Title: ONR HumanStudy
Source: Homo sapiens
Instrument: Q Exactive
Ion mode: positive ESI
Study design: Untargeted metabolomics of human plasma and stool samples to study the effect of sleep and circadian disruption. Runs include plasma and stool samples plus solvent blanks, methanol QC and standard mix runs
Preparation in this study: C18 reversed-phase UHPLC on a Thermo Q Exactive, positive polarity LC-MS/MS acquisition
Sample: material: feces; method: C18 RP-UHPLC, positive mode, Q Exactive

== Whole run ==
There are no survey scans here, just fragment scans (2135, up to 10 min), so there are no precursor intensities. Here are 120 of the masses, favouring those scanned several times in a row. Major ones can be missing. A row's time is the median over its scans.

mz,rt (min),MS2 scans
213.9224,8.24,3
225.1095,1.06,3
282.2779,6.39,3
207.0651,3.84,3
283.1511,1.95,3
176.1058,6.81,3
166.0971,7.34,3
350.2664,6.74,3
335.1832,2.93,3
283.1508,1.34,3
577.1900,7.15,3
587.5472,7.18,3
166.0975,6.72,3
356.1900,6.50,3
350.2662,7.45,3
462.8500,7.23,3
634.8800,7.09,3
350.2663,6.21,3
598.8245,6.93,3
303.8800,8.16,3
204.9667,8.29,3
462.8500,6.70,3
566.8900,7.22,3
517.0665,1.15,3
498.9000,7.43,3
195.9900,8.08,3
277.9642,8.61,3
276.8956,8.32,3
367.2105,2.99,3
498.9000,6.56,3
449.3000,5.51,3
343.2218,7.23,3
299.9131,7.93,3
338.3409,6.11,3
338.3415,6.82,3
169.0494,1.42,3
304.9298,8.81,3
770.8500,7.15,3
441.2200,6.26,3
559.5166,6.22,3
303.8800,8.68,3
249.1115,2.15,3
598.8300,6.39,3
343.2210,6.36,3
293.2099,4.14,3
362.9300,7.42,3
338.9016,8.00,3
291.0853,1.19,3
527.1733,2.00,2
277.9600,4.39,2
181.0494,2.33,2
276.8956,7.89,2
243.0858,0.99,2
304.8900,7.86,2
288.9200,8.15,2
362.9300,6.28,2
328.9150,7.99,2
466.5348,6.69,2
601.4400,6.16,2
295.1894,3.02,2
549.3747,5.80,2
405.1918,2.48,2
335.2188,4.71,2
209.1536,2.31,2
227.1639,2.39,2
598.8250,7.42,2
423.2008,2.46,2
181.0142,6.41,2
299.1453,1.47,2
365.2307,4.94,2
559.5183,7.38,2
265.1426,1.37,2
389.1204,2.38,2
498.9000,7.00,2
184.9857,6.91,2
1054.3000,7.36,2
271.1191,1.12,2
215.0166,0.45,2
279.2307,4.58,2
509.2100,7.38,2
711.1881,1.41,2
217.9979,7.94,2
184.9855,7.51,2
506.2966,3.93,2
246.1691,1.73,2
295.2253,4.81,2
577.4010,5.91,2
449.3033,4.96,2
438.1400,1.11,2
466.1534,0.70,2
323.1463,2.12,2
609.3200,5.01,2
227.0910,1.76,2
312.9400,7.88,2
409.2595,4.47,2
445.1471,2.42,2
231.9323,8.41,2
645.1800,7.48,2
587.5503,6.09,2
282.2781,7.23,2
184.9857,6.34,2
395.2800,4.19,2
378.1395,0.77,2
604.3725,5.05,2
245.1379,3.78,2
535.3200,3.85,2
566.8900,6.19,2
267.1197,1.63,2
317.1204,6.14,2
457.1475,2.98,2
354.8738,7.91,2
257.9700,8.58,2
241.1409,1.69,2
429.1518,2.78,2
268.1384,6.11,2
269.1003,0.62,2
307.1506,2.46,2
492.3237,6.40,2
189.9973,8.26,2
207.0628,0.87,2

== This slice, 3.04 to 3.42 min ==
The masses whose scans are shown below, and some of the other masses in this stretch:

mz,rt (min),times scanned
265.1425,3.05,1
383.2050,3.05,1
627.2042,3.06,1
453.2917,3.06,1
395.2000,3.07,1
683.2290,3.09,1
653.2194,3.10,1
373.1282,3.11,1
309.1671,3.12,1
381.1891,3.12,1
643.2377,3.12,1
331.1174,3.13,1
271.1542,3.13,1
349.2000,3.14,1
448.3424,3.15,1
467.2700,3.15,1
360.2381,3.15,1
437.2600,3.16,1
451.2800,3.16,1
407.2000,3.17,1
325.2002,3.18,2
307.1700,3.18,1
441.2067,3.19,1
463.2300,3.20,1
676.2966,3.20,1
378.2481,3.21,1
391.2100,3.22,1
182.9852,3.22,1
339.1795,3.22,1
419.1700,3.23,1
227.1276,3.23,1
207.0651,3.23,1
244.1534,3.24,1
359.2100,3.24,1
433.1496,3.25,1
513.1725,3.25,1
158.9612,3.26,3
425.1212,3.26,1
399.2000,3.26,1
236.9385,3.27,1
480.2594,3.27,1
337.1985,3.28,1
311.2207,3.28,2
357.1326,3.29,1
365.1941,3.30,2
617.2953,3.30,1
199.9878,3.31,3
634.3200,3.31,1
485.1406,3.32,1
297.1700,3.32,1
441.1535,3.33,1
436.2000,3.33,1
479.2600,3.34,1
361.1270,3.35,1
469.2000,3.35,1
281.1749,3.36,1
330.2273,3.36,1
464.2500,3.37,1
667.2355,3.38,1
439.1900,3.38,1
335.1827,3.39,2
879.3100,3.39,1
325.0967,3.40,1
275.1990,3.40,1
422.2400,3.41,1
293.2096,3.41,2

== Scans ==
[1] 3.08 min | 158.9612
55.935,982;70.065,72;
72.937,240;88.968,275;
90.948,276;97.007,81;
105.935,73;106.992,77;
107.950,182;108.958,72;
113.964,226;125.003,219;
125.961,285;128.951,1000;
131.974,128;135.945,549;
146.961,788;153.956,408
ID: Reads as inorganic or metal-containing ion. Estimated probability 0.80.

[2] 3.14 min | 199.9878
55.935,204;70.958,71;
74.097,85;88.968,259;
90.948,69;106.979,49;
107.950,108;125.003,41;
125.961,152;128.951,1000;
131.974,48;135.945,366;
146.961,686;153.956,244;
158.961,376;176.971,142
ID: Reads as inorganic or metal-containing ion. Estimated probability 0.80.

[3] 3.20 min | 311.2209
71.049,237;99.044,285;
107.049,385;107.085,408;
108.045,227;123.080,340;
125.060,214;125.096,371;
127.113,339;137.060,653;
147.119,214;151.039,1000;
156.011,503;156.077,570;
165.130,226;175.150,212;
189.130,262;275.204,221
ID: Ion formula probably C18H31O4+. Estimated probability 0.81.
Peak formulas, by exact mass: 71.049 C4H7O+ | 99.044 C5H7O2+ | 107.049 C7H7O+ | 107.085 C8H11+ | 123.080 C8H11O+ | 125.060 C7H9O2+ | 125.096 C8H13O+ | 137.060 C8H9O2+ | 151.039 C8H7O3+

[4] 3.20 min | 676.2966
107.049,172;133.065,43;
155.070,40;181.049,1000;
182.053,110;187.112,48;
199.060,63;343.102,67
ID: Likely formula C34H42O13 ([M+NH4]+, ion C34H46NO13+). Estimated probability 0.99.
Structure candidates for C34H42O13 [M+NH4]+, most likely first: COc1cc(C(=O)OCC2OC(OC(CCc3ccc(O)cc3)CC(O)CCc3ccc(O)cc3)C(O)C(O)C2O)cc(OC)c1O (in silico): 0.17 | other: 0.83
Peak formulas, by exact mass: 107.049 C7H7O+ | 133.065 C9H9O+ | 155.070 C8H11O3+ | 181.049 C9H9O4+ | 187.112 C13H15O+ | 199.060 C9H11O5+ | 343.102 C15H19O9+

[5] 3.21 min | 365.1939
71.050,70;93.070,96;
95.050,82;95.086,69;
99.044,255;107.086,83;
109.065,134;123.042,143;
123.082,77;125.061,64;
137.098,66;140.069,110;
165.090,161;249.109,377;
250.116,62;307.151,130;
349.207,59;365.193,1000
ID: Ion formula probably C18H30NaO6+. Estimated probability 0.55.
Peak formulas, by exact mass: 71.050 C4H7O+ | 93.070 C7H9+ | 95.050 C6H7O+ | 95.086 C7H11+ | 99.044 C5H7O2+ | 107.086 C8H11+ | 109.065 C7H9O+ | 123.042 C5H8NaO2+ | 123.082 C8H11O+ | 165.090 C10H13O2+ | 249.109 C12H18NaO4+ | 365.193 precursor

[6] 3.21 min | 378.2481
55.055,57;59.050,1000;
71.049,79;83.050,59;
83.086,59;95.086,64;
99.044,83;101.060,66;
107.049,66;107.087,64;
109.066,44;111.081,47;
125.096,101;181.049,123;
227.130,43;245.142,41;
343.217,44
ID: Likely formula C18H32O7 ([M+NH4]+, ion C18H36NO7+). Estimated probability 0.96.
Peak formulas, by exact mass: 55.055 C4H7+ | 59.050 C3H7O+ | 71.049 C4H7O+ | 83.050 C5H7O+ | 83.086 C6H11+ | 95.086 C7H11+ | 99.044 C5H7O2+ | 101.060 C5H9O2+ | 107.049 C7H7O+ | 107.087 C8H11+ | 109.066 C7H9O+ | 111.081 C7H11O+ | 125.096 C8H13O+ | 181.049 C9H9O4+

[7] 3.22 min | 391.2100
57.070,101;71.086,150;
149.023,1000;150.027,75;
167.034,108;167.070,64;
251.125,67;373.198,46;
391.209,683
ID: Ion formula probably C20H32NaO6+. A better scan would help confirm this. Estimated probability 0.73.
Peak formulas, by exact mass: 57.070 C4H9+ | 71.086 C5H11+ | 149.023 C8H5O3+ | 167.034 C8H7O4+ | 167.070 C9H11O3+ | 251.125 C12H20NaO4+ | 373.198 C20H30NaO5+ loss of H2O | 391.209 precursor

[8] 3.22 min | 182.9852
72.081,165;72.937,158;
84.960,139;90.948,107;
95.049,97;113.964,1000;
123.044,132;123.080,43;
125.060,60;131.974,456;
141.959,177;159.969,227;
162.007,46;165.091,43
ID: Reads as inorganic or metal-containing ion. Estimated probability 0.80.

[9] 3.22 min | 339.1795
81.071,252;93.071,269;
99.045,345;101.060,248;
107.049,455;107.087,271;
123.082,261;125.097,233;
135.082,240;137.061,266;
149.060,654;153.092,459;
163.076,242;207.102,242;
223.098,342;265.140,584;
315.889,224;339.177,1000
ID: Likely formula C18H26O6 ([M+H]+, ion C18H27O6+). A better scan would help confirm this. Estimated probability 0.74.
Peak formulas, by exact mass: 81.071 C6H9+ | 93.071 C7H9+ | 99.045 C5H7O2+ | 101.060 C5H9O2+ | 107.049 C7H7O+ | 107.087 C8H11+ | 123.082 C8H11O+ | 125.097 C8H13O+ | 149.060 C9H9O2+ | 153.092 C9H13O2+ | 163.076 C10H11O2+ | 207.102 C12H15O3+ | 223.098 C12H15O4+ | 339.177 precursor

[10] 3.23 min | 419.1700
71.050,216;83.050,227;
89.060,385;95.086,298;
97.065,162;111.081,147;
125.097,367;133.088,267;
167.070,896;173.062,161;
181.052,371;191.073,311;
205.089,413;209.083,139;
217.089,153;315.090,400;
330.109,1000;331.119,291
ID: Tentatively syringaresinol, COc1cc(C2OCC3C(c4cc(OC)c(O)c(OC)c4)OCC23)cc(OC)c1O (C22H26O8, [M+H]+). Estimated probability 0.58. Likely class: Furanoid lignans.
Structure candidates, most likely first: syringaresinol, COc1cc(C2OCC3C(c4cc(OC)c(O)c(OC)c4)OCC23)cc(OC)c1O as [M+H]+: 0.58 | COc1cc(C2OC(c3cc(OC)c(O)c(OC)c3)C(CO)C2CO)cc(OC)c1O as [M+H-H2O]+: 0.03 | other: 0.39
Peak formulas, by exact mass: 71.050 C4H7O+ | 83.050 C5H7O+ | 89.060 C4H9O2+ | 95.086 C7H11+ | 97.065 C6H9O+ | 111.081 C7H11O+ | 125.097 C8H13O+ | 167.070 C9H11O3+ | 209.083 C11H13O4+ | 331.119 C18H19O6+ loss of C4H8O2

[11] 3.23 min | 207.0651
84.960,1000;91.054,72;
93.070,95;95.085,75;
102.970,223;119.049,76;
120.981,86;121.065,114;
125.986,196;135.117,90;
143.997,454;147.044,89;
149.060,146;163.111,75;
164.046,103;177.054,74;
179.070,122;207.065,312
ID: Ion formula probably C11H11O4+. Some main peaks are unassigned, so the spectrum may be mixed.

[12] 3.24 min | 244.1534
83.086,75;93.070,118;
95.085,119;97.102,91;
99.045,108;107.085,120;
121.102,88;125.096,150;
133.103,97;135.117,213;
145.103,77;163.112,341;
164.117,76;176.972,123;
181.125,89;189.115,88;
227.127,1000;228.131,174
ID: Likely formula C12H18O4 ([M+NH4]+, ion C12H22NO4+). Estimated probability 0.97.
Peak formulas, by exact mass: 83.086 C6H11+ | 93.070 C7H9+ | 95.085 C7H11+ | 97.102 C7H13+ | 99.045 C5H7O2+ | 107.085 C8H11+ | 121.102 C9H13+ | 125.096 C8H13O+ | 133.103 C10H13+ | 135.117 C10H15+ | 163.112 C11H15O+ | 227.127 C12H19O4+ loss of NH3

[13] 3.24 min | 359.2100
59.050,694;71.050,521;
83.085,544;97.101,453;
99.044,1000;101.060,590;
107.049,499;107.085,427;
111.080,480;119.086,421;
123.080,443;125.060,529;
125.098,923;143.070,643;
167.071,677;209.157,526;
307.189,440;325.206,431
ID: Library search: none. Formula: undetermined. Low-mass fragments fit 119.086 C9H11+, 107.085 C8H11+, 97.101 C7H13+, 83.085 C6H11+, 71.050 C4H7O+, 59.050 C3H7O+.

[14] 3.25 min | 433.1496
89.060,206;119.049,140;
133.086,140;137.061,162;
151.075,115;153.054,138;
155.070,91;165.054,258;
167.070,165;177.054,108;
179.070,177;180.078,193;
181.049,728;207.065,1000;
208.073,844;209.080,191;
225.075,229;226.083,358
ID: Likely formula C22H24O9 ([M+H]+, ion C22H25O9+). Estimated probability 0.80.
Structure candidates for C22H24O9 [M+H]+, most likely first: COc1cc(C(C)=O)ccc1OC(CO)C(=O)c1cc(OC)c(OC(C)=O)c(OC)c1: 0.12 | COc1cc(C(=O)C(CO)Oc2c(OC)cc(C=CC=O)cc2OC)cc(OC)c1O (in silico): 0.11 | other: 0.77
Peak formulas, by exact mass: 89.060 C4H9O2+ | 119.049 C8H7O+ | 133.086 C6H13O3+ | 151.075 C9H11O2+ | 153.054 C8H9O3+ | 155.070 C8H11O3+ | 165.054 C9H9O3+ | 167.070 C9H11O3+ | 177.054 C10H9O3+ | 179.070 C10H11O3+ | 181.049 C9H9O4+ | 207.065 C11H11O4+ | 209.080 C11H13O4+ | 225.075 C11H13O5+

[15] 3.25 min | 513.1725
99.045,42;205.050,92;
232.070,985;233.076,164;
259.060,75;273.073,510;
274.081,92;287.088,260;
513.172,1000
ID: Likely formula C25H30O10 ([M+Na]+, ion C25H30NaO10+). Estimated probability 0.94.
Peak formulas, by exact mass: 99.045 C5H7O2+ | 205.050 C11H9O4+ | 273.073 C13H14NaO5+ | 287.088 C14H16NaO5+ | 513.172 precursor

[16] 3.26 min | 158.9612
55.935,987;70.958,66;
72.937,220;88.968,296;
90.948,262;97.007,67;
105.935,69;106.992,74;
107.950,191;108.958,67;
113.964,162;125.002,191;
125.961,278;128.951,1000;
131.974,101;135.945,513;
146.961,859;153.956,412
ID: Reads as inorganic or metal-containing ion. Estimated probability 0.80.

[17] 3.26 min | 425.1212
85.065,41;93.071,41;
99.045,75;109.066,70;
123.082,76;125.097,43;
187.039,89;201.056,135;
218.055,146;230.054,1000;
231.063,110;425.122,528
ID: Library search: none. Formula: undetermined. Low-mass fragments fit 109.066 C7H9O+, 99.045 C5H7O2+.

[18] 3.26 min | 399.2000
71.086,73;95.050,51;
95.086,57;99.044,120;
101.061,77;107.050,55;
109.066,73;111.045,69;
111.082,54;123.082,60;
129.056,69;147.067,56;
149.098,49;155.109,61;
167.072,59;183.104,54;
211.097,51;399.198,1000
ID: Ion formula probably C18H32NaO8+.
Peak formulas, by exact mass: 71.086 C5H11+ | 95.050 C6H7O+ | 95.086 C7H11+ | 99.044 C5H7O2+ | 101.061 C5H9O2+ | 107.050 C7H7O+ | 109.066 C7H9O+ | 111.045 C6H7O2+ | 111.082 C7H11O+ | 211.097 C11H15O4+ | 399.198 precursor

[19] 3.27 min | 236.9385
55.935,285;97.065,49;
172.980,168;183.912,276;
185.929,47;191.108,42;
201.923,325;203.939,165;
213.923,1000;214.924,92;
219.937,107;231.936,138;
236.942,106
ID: Reads as inorganic or metal-containing ion. Estimated probability 0.80.

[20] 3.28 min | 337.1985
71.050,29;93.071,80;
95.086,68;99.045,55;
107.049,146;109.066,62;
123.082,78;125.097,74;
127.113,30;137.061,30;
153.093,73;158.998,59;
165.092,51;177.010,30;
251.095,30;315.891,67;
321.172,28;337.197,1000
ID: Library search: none. Formula candidates: C19H29O5+, score 0.13. Low-mass fragments fit 127.113 C8H15O+, 125.097 C8H13O+, 123.082 C8H11O+, 109.066 C7H9O+, 99.045 C5H7O2+, 95.086 C7H11+, 93.071 C7H9+.

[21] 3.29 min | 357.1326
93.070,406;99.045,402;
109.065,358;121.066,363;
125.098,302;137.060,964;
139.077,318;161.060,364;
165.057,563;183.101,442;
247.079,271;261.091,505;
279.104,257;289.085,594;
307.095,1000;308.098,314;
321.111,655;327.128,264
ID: Ion formula C20H21O6+; adduct and structure open. Estimated probability 0.94.
Peak formulas, by exact mass: 93.070 C7H9+ | 99.045 C5H7O2+ | 109.065 C7H9O+ | 121.066 C8H9O+ | 137.060 C8H9O2+ | 161.060 C10H9O2+ | 183.101 C10H15O3+ | 261.091 C18H13O2+ | 289.085 C19H13O3+ | 307.095 C19H15O4+ | 321.111 C20H17O4+ loss of 2 H2O

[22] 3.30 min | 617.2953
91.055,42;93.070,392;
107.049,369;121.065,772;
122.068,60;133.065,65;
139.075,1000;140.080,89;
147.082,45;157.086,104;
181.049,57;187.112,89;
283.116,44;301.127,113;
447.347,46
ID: Ion formula probably C33H45O11+. Estimated probability 0.79.
Peak formulas, by exact mass: 91.055 C7H7+ | 93.070 C7H9+ | 107.049 C7H7O+ | 121.065 C8H9O+ | 133.065 C9H9O+ | 139.075 C8H11O2+ | 157.086 C8H13O3+ | 181.049 C9H9O4+ | 187.112 C13H15O+ | 283.116 C14H19O6+ | 301.127 C14H21O7+

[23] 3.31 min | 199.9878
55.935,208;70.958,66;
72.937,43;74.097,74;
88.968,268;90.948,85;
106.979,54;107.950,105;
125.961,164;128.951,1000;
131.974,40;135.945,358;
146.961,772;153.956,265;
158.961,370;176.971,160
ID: Reads as inorganic or metal-containing ion. Estimated probability 0.80.

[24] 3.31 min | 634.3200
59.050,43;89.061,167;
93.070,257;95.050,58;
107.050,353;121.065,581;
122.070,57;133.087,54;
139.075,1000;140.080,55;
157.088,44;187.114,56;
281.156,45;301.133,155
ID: Likely formula C33H44O11 ([M+NH4]+, ion C33H48NO11+). Estimated probability 0.97.
Peak formulas, by exact mass: 59.050 C3H7O+ | 89.061 C4H9O2+ | 93.070 C7H9+ | 95.050 C6H7O+ | 107.050 C7H7O+ | 121.065 C8H9O+ | 133.087 C6H13O3+ | 139.075 C8H11O2+

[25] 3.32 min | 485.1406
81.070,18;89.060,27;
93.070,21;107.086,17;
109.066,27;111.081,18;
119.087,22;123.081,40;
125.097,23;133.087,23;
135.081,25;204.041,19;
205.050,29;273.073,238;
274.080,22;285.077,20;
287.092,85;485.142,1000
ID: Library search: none. Formula candidates: C17H29N2O12S+, score 0.09. Low-mass fragments fit 119.087 C9H11+, 107.086 C8H11+, 93.070 C7H9+, 89.060 C4H9O2+, 81.070 C6H9+.

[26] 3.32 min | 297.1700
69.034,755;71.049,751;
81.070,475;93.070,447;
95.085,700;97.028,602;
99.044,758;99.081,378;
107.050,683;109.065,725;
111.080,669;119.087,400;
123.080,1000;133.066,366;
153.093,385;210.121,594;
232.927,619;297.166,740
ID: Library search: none. Formula candidates: C16H25O5+, score 0.52. Top candidate: [M+H]+ of C16H24O5. If C16H25O5+: assigned ions: 123.080 C8H11O+, 111.080 C7H11O+, 109.065 C7H9O+, 107.050 C7H7O+, 99.081 C6H11O+, 99.044 C5H7O2+, 97.028 C5H5O2+, 95.085 C7H11+, 93.070 C7H9+, 81.070 C6H9+, 71.049 C4H7O+, 69.034 C4H5O+.

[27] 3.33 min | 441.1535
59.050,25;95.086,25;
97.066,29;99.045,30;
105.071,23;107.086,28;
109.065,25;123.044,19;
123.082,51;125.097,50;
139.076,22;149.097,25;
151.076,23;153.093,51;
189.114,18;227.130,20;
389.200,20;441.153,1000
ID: Ion formula probably C22H26NaO8+. This ion alone may not settle the call. Estimated probability 0.65.
Peak formulas, by exact mass: 59.050 C3H7O+ | 95.086 C7H11+ | 97.066 C6H9O+ | 99.045 C5H7O2+ | 105.071 C8H9+ | 107.086 C8H11+ | 109.065 C7H9O+ | 123.044 C7H7O2+ | 123.082 C8H11O+ | 125.097 C8H13O+ | 139.076 C8H11O2+ | 149.097 C10H13O+ | 151.076 C9H11O2+ | 441.153 precursor

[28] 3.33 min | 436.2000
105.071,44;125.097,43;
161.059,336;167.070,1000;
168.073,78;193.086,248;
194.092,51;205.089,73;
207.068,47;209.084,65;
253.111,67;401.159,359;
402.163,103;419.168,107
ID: Likely formula C22H26O8 ([M+NH4]+, ion C22H30NO8+). Estimated probability 0.97. Likely class: Furanoid lignans.
Structure candidates for C22H26O8 [M+NH4]+, most likely first: 3,4-bis[(4-hydroxy-3,5-dimethoxyphenyl)methyl]oxolan-2-one, COc1cc(CC2COC(=O)C2Cc2cc(OC)c(O)c(OC)c2)cc(OC)c1O (in silico): 0.15 | other: 0.85
Peak formulas, by exact mass: 105.071 C8H9+ | 125.097 C8H13O+ | 161.059 C10H9O2+ | 167.070 C9H11O3+ | 193.086 C11H13O3+ | 401.159 C22H25O7+ loss of H2O + NH3 | 419.168 C22H27O8+ loss of NH3

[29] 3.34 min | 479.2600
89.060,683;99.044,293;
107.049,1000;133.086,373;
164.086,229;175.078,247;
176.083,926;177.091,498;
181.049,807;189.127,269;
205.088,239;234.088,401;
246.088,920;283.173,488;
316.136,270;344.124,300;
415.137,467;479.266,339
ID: Likely formula C26H38O8 ([M+H]+, ion C26H39O8+). A better scan would help confirm this. Estimated probability 0.74.
Peak formulas, by exact mass: 89.060 C4H9O2+ | 99.044 C5H7O2+ | 107.049 C7H7O+ | 133.086 C6H13O3+ | 177.091 C11H13O2+ | 181.049 C9H9O4+ | 189.127 C13H17O+ | 283.173 C12H27O7+ | 479.266 precursor

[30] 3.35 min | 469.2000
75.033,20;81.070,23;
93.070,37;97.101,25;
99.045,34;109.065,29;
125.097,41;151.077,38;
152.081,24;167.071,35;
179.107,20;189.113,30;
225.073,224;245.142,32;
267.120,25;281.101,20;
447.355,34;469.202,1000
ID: Likely formula C21H34O10 ([M+Na]+, ion C21H34NaO10+). A better scan would help confirm this. Estimated probability 0.81.
Peak formulas, by exact mass: 81.070 C6H9+ | 93.070 C7H9+ | 97.101 C7H13+ | 99.045 C5H7O2+ | 109.065 C7H9O+ | 125.097 C8H13O+ | 167.071 C9H11O3+ | 179.107 C11H15O2+ | 189.113 C9H17O4+ | 225.073 C9H14NaO5+ | 267.120 C12H20NaO5+ | 469.202 precursor

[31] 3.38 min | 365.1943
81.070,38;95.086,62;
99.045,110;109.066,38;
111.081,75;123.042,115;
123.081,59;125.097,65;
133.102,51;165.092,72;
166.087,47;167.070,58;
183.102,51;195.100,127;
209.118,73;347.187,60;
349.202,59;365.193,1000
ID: Ion formula probably C20H29O6+. A better scan would help confirm this. Estimated probability 0.72.
Peak formulas, by exact mass: 81.070 C6H9+ | 95.086 C7H11+ | 99.045 C5H7O2+ | 109.066 C7H9O+ | 111.081 C7H11O+ | 123.081 C8H11O+ | 125.097 C8H13O+ | 133.102 C10H13+ | 165.092 C10H13O2+ | 167.070 C9H11O3+ | 183.102 C10H15O3+ | 209.118 C12H17O3+ | 347.187 C20H27O5+ loss of H2O | 365.193 precursor

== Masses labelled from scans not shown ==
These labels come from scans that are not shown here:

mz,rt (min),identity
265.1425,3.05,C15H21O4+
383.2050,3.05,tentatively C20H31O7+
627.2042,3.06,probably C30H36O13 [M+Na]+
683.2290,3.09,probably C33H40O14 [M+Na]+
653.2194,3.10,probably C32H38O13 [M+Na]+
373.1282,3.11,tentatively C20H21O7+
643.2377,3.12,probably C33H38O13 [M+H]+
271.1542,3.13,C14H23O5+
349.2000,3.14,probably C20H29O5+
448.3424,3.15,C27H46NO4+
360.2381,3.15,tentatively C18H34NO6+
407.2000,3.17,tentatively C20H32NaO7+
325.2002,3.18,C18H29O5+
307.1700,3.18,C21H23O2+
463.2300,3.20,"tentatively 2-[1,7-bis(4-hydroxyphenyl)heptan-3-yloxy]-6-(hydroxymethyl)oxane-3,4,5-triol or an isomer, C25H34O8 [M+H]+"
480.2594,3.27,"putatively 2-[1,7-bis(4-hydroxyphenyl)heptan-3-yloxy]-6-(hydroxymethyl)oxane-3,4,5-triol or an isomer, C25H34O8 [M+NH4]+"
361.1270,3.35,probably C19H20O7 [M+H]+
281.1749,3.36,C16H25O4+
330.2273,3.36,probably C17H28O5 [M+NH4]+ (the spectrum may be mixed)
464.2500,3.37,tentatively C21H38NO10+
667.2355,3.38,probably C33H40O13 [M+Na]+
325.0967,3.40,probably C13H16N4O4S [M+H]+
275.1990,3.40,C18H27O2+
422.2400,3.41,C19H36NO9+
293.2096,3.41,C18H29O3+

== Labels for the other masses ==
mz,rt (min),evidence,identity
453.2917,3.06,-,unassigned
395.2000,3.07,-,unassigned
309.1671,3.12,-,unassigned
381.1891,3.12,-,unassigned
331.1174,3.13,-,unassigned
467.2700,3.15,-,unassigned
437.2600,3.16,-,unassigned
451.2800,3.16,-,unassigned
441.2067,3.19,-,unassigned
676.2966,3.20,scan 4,probably C34H42O13 [M+NH4]+
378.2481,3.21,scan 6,probably C18H32O7 [M+NH4]+
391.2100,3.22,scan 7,tentatively C20H32NaO6+
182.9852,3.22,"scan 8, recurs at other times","probably an inorganic or metal-containing ion (perhaps background, or a peak's tail)"
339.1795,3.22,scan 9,probably C18H26O6 [M+H]+
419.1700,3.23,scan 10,"tentatively syringaresinol, C22H26O8 [M+H]+"
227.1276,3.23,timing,probably [M+H]+ of the molecule that gives 244.1534 (C12H18O4)
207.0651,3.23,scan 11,tentatively C11H11O4+ (the spectrum may be mixed)
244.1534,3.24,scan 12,probably C12H18O4 [M+NH4]+
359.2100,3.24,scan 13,unassigned
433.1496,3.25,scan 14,probably C22H24O9 [M+H]+
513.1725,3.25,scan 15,probably C25H30O10 [M+Na]+
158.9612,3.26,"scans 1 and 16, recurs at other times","probably an inorganic or metal-containing ion (perhaps background, or a peak's tail)"
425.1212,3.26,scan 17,unassigned
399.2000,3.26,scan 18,tentatively C18H32NaO8+
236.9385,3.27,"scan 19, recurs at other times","probably an inorganic or metal-containing ion (perhaps background, or a peak's tail)"
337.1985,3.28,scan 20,unassigned
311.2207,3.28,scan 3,tentatively C18H31O4+
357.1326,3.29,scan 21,C20H21O6+
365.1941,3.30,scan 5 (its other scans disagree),tentatively C18H30NaO6+
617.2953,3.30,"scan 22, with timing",probably [M+H]+ of the molecule that gives 634.3200 (C33H44O11)
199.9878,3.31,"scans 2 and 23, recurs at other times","probably an inorganic or metal-containing ion (perhaps background, or a peak's tail)"
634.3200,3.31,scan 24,probably C33H44O11 [M+NH4]+
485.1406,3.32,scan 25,unassigned
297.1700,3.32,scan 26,unassigned
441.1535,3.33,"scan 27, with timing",probably [M+Na]+ of the molecule that gives 436.2000 (C22H26O8)
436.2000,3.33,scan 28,probably C22H26O8 [M+NH4]+
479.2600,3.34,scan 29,probably C26H38O8 [M+H]+
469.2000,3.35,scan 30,probably C21H34O10 [M+Na]+
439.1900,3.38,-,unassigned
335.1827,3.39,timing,probably [M+Na]+ of the molecule that gives 330.2273 (C17H28O5)
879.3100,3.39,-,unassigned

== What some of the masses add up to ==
- At 3.24 min, 2 masses probably come from one molecule, C12H18O4: 244.1534 [M+NH4]+ and 227.1276 [M+H]+.
- At 3.31 min, 2 masses probably come from one molecule, C33H44O11: 634.3200 [M+NH4]+ and 617.2953 [M+H]+.
- At 3.33 min, 2 masses probably come from one molecule, C22H26O8: 436.2000 [M+NH4]+ and 441.1535 [M+Na]+.
- At 3.36 min, 2 masses probably come from one molecule, C17H28O5: 330.2273 [M+NH4]+ and 335.1827 [M+Na]+.